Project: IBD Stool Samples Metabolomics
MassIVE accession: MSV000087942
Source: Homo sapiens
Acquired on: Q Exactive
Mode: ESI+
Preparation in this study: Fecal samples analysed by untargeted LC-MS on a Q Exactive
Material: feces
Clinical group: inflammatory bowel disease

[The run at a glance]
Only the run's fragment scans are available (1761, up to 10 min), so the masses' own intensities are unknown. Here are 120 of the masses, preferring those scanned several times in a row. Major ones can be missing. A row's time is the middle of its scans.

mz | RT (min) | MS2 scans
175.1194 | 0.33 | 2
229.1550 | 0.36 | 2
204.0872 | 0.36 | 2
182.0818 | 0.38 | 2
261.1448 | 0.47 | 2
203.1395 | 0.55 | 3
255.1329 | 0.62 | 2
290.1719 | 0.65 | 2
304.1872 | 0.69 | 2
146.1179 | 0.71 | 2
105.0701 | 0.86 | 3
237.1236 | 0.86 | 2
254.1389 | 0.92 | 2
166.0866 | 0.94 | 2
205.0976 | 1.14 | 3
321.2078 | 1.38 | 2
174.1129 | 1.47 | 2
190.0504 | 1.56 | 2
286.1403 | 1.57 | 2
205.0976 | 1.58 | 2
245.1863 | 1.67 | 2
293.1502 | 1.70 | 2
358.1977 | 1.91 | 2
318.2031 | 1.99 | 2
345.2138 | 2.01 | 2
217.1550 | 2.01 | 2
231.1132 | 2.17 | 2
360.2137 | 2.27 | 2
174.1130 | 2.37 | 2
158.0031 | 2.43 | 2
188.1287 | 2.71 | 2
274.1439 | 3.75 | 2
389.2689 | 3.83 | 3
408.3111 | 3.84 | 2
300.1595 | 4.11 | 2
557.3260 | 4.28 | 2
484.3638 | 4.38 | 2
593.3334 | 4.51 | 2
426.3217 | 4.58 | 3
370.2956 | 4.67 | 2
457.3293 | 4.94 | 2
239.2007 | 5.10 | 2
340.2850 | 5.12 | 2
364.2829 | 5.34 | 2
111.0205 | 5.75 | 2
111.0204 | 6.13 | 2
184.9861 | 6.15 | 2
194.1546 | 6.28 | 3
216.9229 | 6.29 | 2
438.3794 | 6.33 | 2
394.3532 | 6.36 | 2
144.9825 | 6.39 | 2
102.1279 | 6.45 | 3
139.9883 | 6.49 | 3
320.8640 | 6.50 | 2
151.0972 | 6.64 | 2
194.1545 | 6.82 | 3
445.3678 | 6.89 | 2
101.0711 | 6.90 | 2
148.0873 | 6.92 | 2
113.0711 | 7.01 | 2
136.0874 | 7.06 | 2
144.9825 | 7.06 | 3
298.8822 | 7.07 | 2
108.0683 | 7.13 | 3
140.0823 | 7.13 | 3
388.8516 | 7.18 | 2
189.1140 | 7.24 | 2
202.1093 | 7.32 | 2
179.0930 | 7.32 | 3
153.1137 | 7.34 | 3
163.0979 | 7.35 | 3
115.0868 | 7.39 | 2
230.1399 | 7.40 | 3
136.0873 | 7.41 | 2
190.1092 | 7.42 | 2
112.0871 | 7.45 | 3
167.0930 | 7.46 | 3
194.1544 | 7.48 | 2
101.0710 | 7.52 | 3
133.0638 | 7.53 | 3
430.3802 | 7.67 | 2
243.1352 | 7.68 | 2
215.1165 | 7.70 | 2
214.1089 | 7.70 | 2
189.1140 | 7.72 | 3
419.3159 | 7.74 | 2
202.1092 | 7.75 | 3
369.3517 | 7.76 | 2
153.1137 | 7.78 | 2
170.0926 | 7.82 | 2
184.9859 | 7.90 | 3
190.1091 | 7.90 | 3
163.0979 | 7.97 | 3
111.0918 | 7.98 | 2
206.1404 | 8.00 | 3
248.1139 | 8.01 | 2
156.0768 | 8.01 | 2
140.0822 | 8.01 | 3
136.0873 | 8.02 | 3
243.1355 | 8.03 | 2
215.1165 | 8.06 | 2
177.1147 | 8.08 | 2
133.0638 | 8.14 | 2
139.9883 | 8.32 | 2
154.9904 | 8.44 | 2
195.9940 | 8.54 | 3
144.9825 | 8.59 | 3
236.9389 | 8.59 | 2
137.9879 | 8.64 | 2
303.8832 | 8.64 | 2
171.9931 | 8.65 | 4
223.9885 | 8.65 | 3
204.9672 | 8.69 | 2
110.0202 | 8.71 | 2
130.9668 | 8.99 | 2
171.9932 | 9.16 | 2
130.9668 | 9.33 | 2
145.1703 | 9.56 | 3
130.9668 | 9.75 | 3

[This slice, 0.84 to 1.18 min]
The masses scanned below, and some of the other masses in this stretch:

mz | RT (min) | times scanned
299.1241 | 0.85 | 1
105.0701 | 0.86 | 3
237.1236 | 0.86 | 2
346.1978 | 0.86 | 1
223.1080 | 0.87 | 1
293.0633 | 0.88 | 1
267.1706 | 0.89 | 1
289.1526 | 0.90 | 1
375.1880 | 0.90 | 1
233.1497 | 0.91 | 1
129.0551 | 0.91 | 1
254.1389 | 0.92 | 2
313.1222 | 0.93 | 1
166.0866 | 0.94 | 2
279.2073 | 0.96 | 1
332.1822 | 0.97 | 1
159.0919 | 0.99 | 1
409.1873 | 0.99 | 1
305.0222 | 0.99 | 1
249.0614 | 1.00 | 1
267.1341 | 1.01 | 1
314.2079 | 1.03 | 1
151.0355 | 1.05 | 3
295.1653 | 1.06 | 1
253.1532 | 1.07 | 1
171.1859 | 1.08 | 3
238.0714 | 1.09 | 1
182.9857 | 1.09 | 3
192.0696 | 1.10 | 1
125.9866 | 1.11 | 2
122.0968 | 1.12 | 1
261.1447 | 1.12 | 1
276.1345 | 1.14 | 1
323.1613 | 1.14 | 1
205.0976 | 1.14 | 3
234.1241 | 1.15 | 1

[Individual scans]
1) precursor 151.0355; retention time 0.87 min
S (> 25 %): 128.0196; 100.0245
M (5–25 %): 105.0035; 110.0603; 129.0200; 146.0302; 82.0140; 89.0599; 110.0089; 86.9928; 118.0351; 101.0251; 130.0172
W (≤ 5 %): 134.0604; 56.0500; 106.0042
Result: Likely magnesium adduct ion: MgC5H7N2O2+.

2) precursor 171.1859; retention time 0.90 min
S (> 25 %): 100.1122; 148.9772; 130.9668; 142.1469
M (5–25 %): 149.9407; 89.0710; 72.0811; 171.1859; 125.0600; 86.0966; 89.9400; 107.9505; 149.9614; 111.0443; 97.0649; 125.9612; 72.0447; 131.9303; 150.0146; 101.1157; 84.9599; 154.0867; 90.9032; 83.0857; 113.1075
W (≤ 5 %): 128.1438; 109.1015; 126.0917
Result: Ion formula C10H23N2+; adduct and structure open. This scan alone may not settle the call.

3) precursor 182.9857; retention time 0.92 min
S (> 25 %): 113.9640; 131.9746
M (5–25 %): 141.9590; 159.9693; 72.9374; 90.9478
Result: Reads as inorganic or metal-containing ion.

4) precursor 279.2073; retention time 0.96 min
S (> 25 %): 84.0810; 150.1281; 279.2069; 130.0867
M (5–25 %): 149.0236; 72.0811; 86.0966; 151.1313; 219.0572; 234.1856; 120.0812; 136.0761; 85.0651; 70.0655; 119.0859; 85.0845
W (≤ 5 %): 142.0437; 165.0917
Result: Ion formula C16H27N2O2+; adduct and structure open.
Peak assignments: 70.0655 = C4H8N+; 72.0811 = C4H10N+; 84.0810 = C5H10N+ (loss of C11H17NO2); 85.0651 = C5H9O+ (loss of C11H18N2O); 86.0966 = C5H12N+ (loss of C11H15NO2); 119.0859 = C9H11+ (loss of C7H16N2O2); 120.0812 = C8H10N+ (loss of C8H17NO2); 130.0867 = C6H12NO2+ (loss of C10H15N); 136.0761 = C8H10NO+ (loss of C8H17NO); 150.1281 = C10H16N+ (loss of C6H11NO2); 165.0917 = C10H13O2+ (loss of C6H14N2); 234.1856 = C15H24NO+ (loss of CH3NO); 279.2069 = C16H27N2O2+ precursor

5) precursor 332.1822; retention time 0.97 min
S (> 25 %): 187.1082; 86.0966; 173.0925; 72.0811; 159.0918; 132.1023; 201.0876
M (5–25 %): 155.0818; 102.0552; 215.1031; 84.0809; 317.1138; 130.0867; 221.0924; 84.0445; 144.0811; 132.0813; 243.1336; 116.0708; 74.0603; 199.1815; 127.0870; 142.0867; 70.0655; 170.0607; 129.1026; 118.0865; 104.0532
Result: Likely formula C14H25N3O6 ([M+H]+, ion C14H26N3O6+).
Peak assignments: 70.0655 = C4H8N+; 72.0811 = C4H10N+; 74.0603 = C3H8NO+; 84.0445 = C4H6NO+; 84.0809 = C5H10N+; 86.0966 = C5H12N+; 102.0552 = C4H8NO2+; 116.0708 = C5H10NO2+; 118.0865 = C5H12NO2+; 127.0870 = C6H11N2O+; 129.1026 = C6H13N2O+; 130.0867 = C6H12NO2+; 132.0813 = C9H10N+; 132.1023 = C6H14NO2+; 142.0867 = C7H12NO2+ (loss of C7H14N2O4); 144.0811 = C10H10N+; 155.0818 = C7H11N2O2+ (loss of C7H15NO4); 159.0918 = C10H11N2+; 170.0607 = C11H8NO+; 173.0925 = C7H13N2O3+ (loss of C7H13NO3); 187.1082 = C8H15N2O3+ (loss of C6H11NO3); 199.1815 = C11H23N2O+ (loss of C3H3NO5); 201.0876 = C8H13N2O4+ (loss of C6H13NO2); 215.1031 = C9H15N2O4+ (loss of C5H11NO2); 221.0924 = C11H13N2O3+; 243.1336 = C11H19N2O4+ (loss of C3H7NO2)
Candidates for C14H25N3O6 [M+H]+, with the chance of each: Asp-Val-Val, CC(C)C(NC(=O)C(NC(=O)C(N)CC(=O)O)C(C)C)C(=O)O, p=14%; other, p=86%

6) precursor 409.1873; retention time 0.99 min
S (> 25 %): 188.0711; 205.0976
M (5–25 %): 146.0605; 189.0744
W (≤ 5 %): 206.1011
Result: Ion formula C22H25N4O4+; adduct and structure open.
Peak assignments: 146.0605 = C9H8NO+; 188.0711 = C11H10NO2+; 205.0976 = C11H13N2O2+

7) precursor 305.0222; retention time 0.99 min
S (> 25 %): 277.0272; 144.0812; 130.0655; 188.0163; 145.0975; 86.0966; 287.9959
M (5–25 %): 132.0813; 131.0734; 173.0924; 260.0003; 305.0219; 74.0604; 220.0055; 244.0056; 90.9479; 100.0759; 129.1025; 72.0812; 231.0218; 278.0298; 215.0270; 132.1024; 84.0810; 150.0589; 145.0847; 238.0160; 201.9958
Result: Likely iron adduct ion: FeC12H13N2O4+. This scan alone may not settle the call.

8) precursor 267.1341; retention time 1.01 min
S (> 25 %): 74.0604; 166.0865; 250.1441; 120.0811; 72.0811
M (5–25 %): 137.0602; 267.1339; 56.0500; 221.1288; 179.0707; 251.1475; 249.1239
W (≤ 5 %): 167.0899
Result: Likely H-Thr-Phe-OH, CC(O)C(N)C(=O)NC(Cc1ccccc1)C(=O)O or a close isomer (C13H18N2O4, [M+H]+).
Peak assignments: 56.0500 = C3H6N+; 72.0811 = C4H10N+ (loss of C9H9NO4); 74.0604 = C3H8NO+ (loss of C10H11NO3); 120.0811 = C8H10N+ (loss of C5H9NO4); 137.0602 = C8H9O2+ (loss of C5H10N2O2); 166.0865 = C9H12NO2+ (loss of C4H7NO2); 179.0707 = C10H11O3+ (loss of C3H8N2O); 221.1288 = C12H17N2O2+ (loss of CH2O2); 249.1239 = C13H17N2O3+ (loss of H2O); 267.1339 = C13H19N2O4+ precursor

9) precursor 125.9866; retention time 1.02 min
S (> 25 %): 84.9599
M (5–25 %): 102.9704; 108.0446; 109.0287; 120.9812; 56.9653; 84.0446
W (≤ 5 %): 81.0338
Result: Likely calcium adduct ion: CaC3H4NO2+.

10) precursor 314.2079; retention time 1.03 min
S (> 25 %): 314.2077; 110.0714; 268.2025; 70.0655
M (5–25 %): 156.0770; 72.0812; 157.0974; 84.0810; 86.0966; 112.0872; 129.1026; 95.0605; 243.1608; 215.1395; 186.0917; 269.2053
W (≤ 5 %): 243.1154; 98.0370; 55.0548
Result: Likely formula C15H27N3O4 ([M+H]+, ion C15H28N3O4+).
Peak assignments: 55.0548 = C4H7+; 70.0655 = C4H8N+; 72.0812 = C4H10N+; 84.0810 = C5H10N+; 86.0966 = C5H12N+; 95.0605 = C5H7N2+; 110.0714 = C5H8N3+; 112.0872 = C5H10N3+; 129.1026 = C6H13N2O+ (loss of C9H15NO3); 156.0770 = C6H10N3O2+ (loss of C9H18O2); 157.0974 = C7H13N2O2+ (loss of C8H15NO2); 186.0917 = C12H12NO+; 215.1395 = C10H19N2O3+ (loss of C5H9NO); 268.2025 = C14H26N3O2+ (loss of CH2O2); 314.2077 = C15H28N3O4+ precursor
Candidates for C15H27N3O4 [M+H]+, with the chance of each: Val-Val-Pro, CC(C)C(N)C(=O)NC(C(=O)N1CCCC1C(=O)O)C(C)C, p=16%; other, p=84%

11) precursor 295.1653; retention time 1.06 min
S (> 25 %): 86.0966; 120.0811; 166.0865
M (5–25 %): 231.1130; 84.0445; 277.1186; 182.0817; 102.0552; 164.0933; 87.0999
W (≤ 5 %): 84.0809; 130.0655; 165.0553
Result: [M+H]+ of C15H22N2O4; a weak lead is H-Leu-Tyr-OH, CC(C)CC(N)C(=O)NC(Cc1ccc(O)cc1)C(=O)O or something close to it.
Peak assignments: 84.0445 = C4H6NO+; 84.0809 = C5H10N+; 86.0966 = C5H12N+; 102.0552 = C4H8NO2+ (loss of C11H15NO2); 120.0811 = C8H10N+ (loss of C7H13NO4); 130.0655 = C9H8N+ (loss of C6H15NO4); 165.0553 = C9H9O3+ (loss of C6H14N2O); 166.0865 = C9H12NO2+ (loss of C6H11NO2); 182.0817 = C9H12NO3+ (loss of C6H11NO); 231.1130 = C13H15N2O2+

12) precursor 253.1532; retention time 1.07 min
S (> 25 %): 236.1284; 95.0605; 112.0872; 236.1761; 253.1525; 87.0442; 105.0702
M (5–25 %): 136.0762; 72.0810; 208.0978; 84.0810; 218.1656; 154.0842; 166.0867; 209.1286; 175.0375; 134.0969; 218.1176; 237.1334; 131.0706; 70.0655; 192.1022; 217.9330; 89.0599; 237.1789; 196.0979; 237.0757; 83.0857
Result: Tentative composition C11H22N2NaO3+. This scan alone may not settle the call.

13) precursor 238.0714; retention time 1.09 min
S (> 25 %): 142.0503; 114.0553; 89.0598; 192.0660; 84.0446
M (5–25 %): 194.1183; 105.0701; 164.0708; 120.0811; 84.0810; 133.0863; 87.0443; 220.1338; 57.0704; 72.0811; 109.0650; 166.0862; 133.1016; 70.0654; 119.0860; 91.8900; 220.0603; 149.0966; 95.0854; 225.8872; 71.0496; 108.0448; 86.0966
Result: Likely formula C11H11NO5 ([M+H]+, ion C11H12NO5+).
Peak assignments: 70.0654 = C4H8N+ (loss of C7H4O5); 71.0496 = C4H7O+ (loss of C7H5NO4); 84.0446 = C4H6NO+ (loss of C7H6O4); 87.0443 = C4H7O2+ (loss of C7H5NO3); 105.0701 = C8H9+ (loss of C3H3NO5); 108.0448 = C6H6NO+ (loss of C5H6O4); 109.0650 = C7H9O+ (loss of C4H3NO4); 114.0553 = C5H8NO2+ (loss of C6H4O3); 119.0860 = C9H11+ (loss of C2HNO5); 120.0811 = C8H10N+ (loss of C3H2O5); 142.0503 = C6H8NO3+ (loss of C5H4O2); 164.0708 = C9H10NO2+ (loss of C2H2O3); 166.0862 = C9H12NO2+ (loss of C2O3); 192.0660 = C10H10NO3+ (loss of CH2O2); 220.0603 = C11H10NO4+ (loss of H2O)
Candidates for C11H11NO5 [M+H]+, with the chance of each: O=C(CN1C(=O)CCC1C(=O)O)c1ccco1, p=30%; N-(carboxycarbonyl)-phenylalanine, O=C(O)C(=O)NC(Cc1ccccc1)C(=O)O, p=4%; other, p=66%

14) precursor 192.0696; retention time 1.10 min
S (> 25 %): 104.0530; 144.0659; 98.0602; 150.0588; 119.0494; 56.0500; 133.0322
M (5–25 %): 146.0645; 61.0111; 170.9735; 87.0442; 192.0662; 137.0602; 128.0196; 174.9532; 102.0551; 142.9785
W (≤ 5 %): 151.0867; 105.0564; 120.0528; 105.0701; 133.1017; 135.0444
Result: Formula C7H13NO3S, ion [M+H]+. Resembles N-acetyl-dl-methionine (CSCCC(N=C(C)O)C(=O)O) but not peak for peak; possibly an isomer. The spectrum does not separate it from CCCC(=O)NC(CS)C(=O)O.
Peak assignments: 56.0500 = C3H6N+ (loss of C4H8O3S); 61.0111 = C2H5S+ (loss of C5H9NO3); 98.0602 = C5H8NO+ (loss of C2H6O2S); 102.0551 = C4H8NO2+ (loss of C3H6OS); 104.0530 = C4H10NS+ (loss of C3H4O3); 133.0322 = C5H9O2S+ (loss of C2H5NO); 144.0659 = C6H10NO3+ (loss of CH4S); 146.0645 = C6H12NOS+ (loss of CH2O2); 150.0588 = C5H12NO2S+ (loss of C2H2O)

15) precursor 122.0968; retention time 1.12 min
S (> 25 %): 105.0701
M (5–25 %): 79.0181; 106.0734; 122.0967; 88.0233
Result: Ion formula C8H12N+; adduct and structure open. Class: Benzene and substituted derivatives.
Peak assignments: 105.0701 = C8H9+ (loss of NH3); 122.0967 = C8H12N+ precursor

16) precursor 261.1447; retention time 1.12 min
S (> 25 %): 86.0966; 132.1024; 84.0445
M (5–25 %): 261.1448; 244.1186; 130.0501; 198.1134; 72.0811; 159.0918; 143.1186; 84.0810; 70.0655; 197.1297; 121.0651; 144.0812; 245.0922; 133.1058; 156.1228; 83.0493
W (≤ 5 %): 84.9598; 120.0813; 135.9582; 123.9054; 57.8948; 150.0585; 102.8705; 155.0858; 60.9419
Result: Formula C11H20N2O5, ion [M+H]+. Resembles gamma-Glutamylleucine (CC(C)CC(NC(=O)CCC(N)C(=O)O)C(=O)O) but not peak for peak; possibly an isomer.
Peak assignments: 84.0445 = C4H6NO+ (loss of C7H15NO4); 86.0966 = C5H12N+ (loss of C6H9NO5); 130.0501 = C5H8NO3+ (loss of C6H13NO2); 132.1024 = C6H14NO2+ (loss of C5H7NO3); 198.1134 = C10H16NO3+ (loss of CH5NO2); 244.1186 = C11H18NO5+ (loss of NH3); 261.1448 = C11H21N2O5+ precursor

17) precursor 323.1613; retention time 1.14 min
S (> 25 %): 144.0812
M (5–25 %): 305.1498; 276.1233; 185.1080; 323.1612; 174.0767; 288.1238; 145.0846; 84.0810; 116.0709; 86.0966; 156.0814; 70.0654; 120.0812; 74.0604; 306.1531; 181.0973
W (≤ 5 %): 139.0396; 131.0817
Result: Likely formula C16H22N2O5 ([M+H]+, ion C16H23N2O5+).
Peak assignments: 70.0654 = C4H8N+; 74.0604 = C3H8NO+; 84.0810 = C5H10N+; 86.0966 = C5H12N+; 116.0709 = C5H10NO2+; 120.0812 = C8H10N+; 131.0817 = C5H11N2O2+ (loss of C11H12O3); 139.0396 = C7H7O3+ (loss of C9H16N2O2); 144.0812 = C10H10N+ (loss of C6H13NO5); 156.0814 = C11H10N+ (loss of C5H13NO5); 174.0767 = C7H12NO4+ (loss of C9H11NO); 181.0973 = C9H13N2O2+ (loss of C7H10O3); 185.1080 = C12H13N2+ (loss of C4H10O5); 276.1233 = C15H18NO4+ (loss of CH5NO); 288.1238 = C16H18NO4+ (loss of H2O + NH3); 305.1498 = C16H21N2O4+ (loss of H2O); 323.1612 = C16H23N2O5+ precursor

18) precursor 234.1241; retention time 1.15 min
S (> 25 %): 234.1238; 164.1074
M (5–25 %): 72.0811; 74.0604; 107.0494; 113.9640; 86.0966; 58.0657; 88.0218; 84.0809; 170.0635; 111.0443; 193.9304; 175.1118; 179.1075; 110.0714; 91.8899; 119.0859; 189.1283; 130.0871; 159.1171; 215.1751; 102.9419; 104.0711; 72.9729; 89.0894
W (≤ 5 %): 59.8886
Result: Tentative composition C12H16N3O2+.
Peak assignments: 58.0657 = C3H8N+ (loss of C9H8N2O2); 72.0811 = C4H10N+ (loss of C8H6N2O2); 74.0604 = C3H8NO+ (loss of C9H8N2O); 84.0809 = C5H10N+ (loss of C7H6N2O2); 86.0966 = C5H12N+ (loss of C7H4N2O2); 104.0711 = C4H10NO2+ (loss of C8H6N2); 107.0494 = C7H7O+ (loss of C5H9N3O); 110.0714 = C5H8N3+ (loss of C7H8O2); 111.0443 = C6H7O2+ (loss of C6H9N3); 119.0859 = C9H11+ (loss of C3H5N3O2); 130.0871 = C6H12NO2+ (loss of C6H4N2); 164.1074 = C10H14NO+ (loss of C2H2N2O); 179.1075 = C11H15O2+ (loss of CHN3); 234.1238 = C12H16N3O2+ precursor

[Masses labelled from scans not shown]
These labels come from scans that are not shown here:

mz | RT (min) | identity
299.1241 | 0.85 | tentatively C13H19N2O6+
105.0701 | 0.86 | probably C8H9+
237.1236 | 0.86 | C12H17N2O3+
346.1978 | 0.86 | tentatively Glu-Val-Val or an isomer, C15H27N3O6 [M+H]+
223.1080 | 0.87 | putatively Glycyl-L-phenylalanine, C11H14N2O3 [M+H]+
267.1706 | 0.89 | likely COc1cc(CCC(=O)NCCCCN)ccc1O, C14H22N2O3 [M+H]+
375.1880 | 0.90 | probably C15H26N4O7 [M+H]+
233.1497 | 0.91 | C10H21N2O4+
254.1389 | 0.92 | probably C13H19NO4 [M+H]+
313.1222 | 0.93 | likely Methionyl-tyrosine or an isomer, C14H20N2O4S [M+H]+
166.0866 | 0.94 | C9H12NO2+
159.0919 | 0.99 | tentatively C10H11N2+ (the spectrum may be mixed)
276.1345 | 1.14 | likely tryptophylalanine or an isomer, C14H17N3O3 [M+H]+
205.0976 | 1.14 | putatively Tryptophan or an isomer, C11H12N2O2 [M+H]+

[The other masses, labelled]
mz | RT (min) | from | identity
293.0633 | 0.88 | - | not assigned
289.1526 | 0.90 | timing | probably [M+Na]+ of the molecule that gives 267.1706 (likely COc1cc(CCC(=O)NCCCCN)ccc1O)
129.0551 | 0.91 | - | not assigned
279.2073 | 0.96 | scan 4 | C16H27N2O2+
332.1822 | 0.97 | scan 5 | probably C14H25N3O6 [M+H]+
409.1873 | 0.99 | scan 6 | C22H25N4O4+
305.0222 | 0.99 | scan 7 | probably an iron adduct ion
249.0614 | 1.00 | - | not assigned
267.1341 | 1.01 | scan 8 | likely H-Thr-Phe-OH or an isomer, C13H18N2O4 [M+H]+
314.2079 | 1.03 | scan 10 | probably C15H27N3O4 [M+H]+
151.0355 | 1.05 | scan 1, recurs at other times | probably a magnesium adduct ion (perhaps background, or a peak's tail)
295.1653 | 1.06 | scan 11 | tentatively H-Leu-Tyr-OH or an isomer, C15H22N2O4 [M+H]+
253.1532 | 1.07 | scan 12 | tentatively C11H22N2NaO3+
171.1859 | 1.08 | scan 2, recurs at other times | probably C10H23N2+ (perhaps background, or a peak's tail)
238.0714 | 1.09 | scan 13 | probably C11H11NO5 [M+H]+
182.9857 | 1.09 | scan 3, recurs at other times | probably an inorganic or metal-containing ion (perhaps background, or a peak's tail)
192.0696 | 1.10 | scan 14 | tentatively N-acetyl-dl-methionine or an isomer, C7H13NO3S [M+H]+
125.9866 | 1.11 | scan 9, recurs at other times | probably a calcium adduct ion (perhaps background, or a peak's tail)
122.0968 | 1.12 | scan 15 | C8H12N+
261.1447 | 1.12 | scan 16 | tentatively gamma-Glutamylleucine or an isomer, C11H20N2O5 [M+H]+
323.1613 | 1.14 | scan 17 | probably C16H22N2O5 [M+H]+
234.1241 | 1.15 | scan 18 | tentatively C12H16N3O2+

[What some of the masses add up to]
- At 0.89 min, 2 masses probably come from one molecule, likely COc1cc(CCC(=O)NCCCCN)ccc1O (C14H22N2O3): 267.1706 [M+H]+ and 289.1526 [M+Na]+.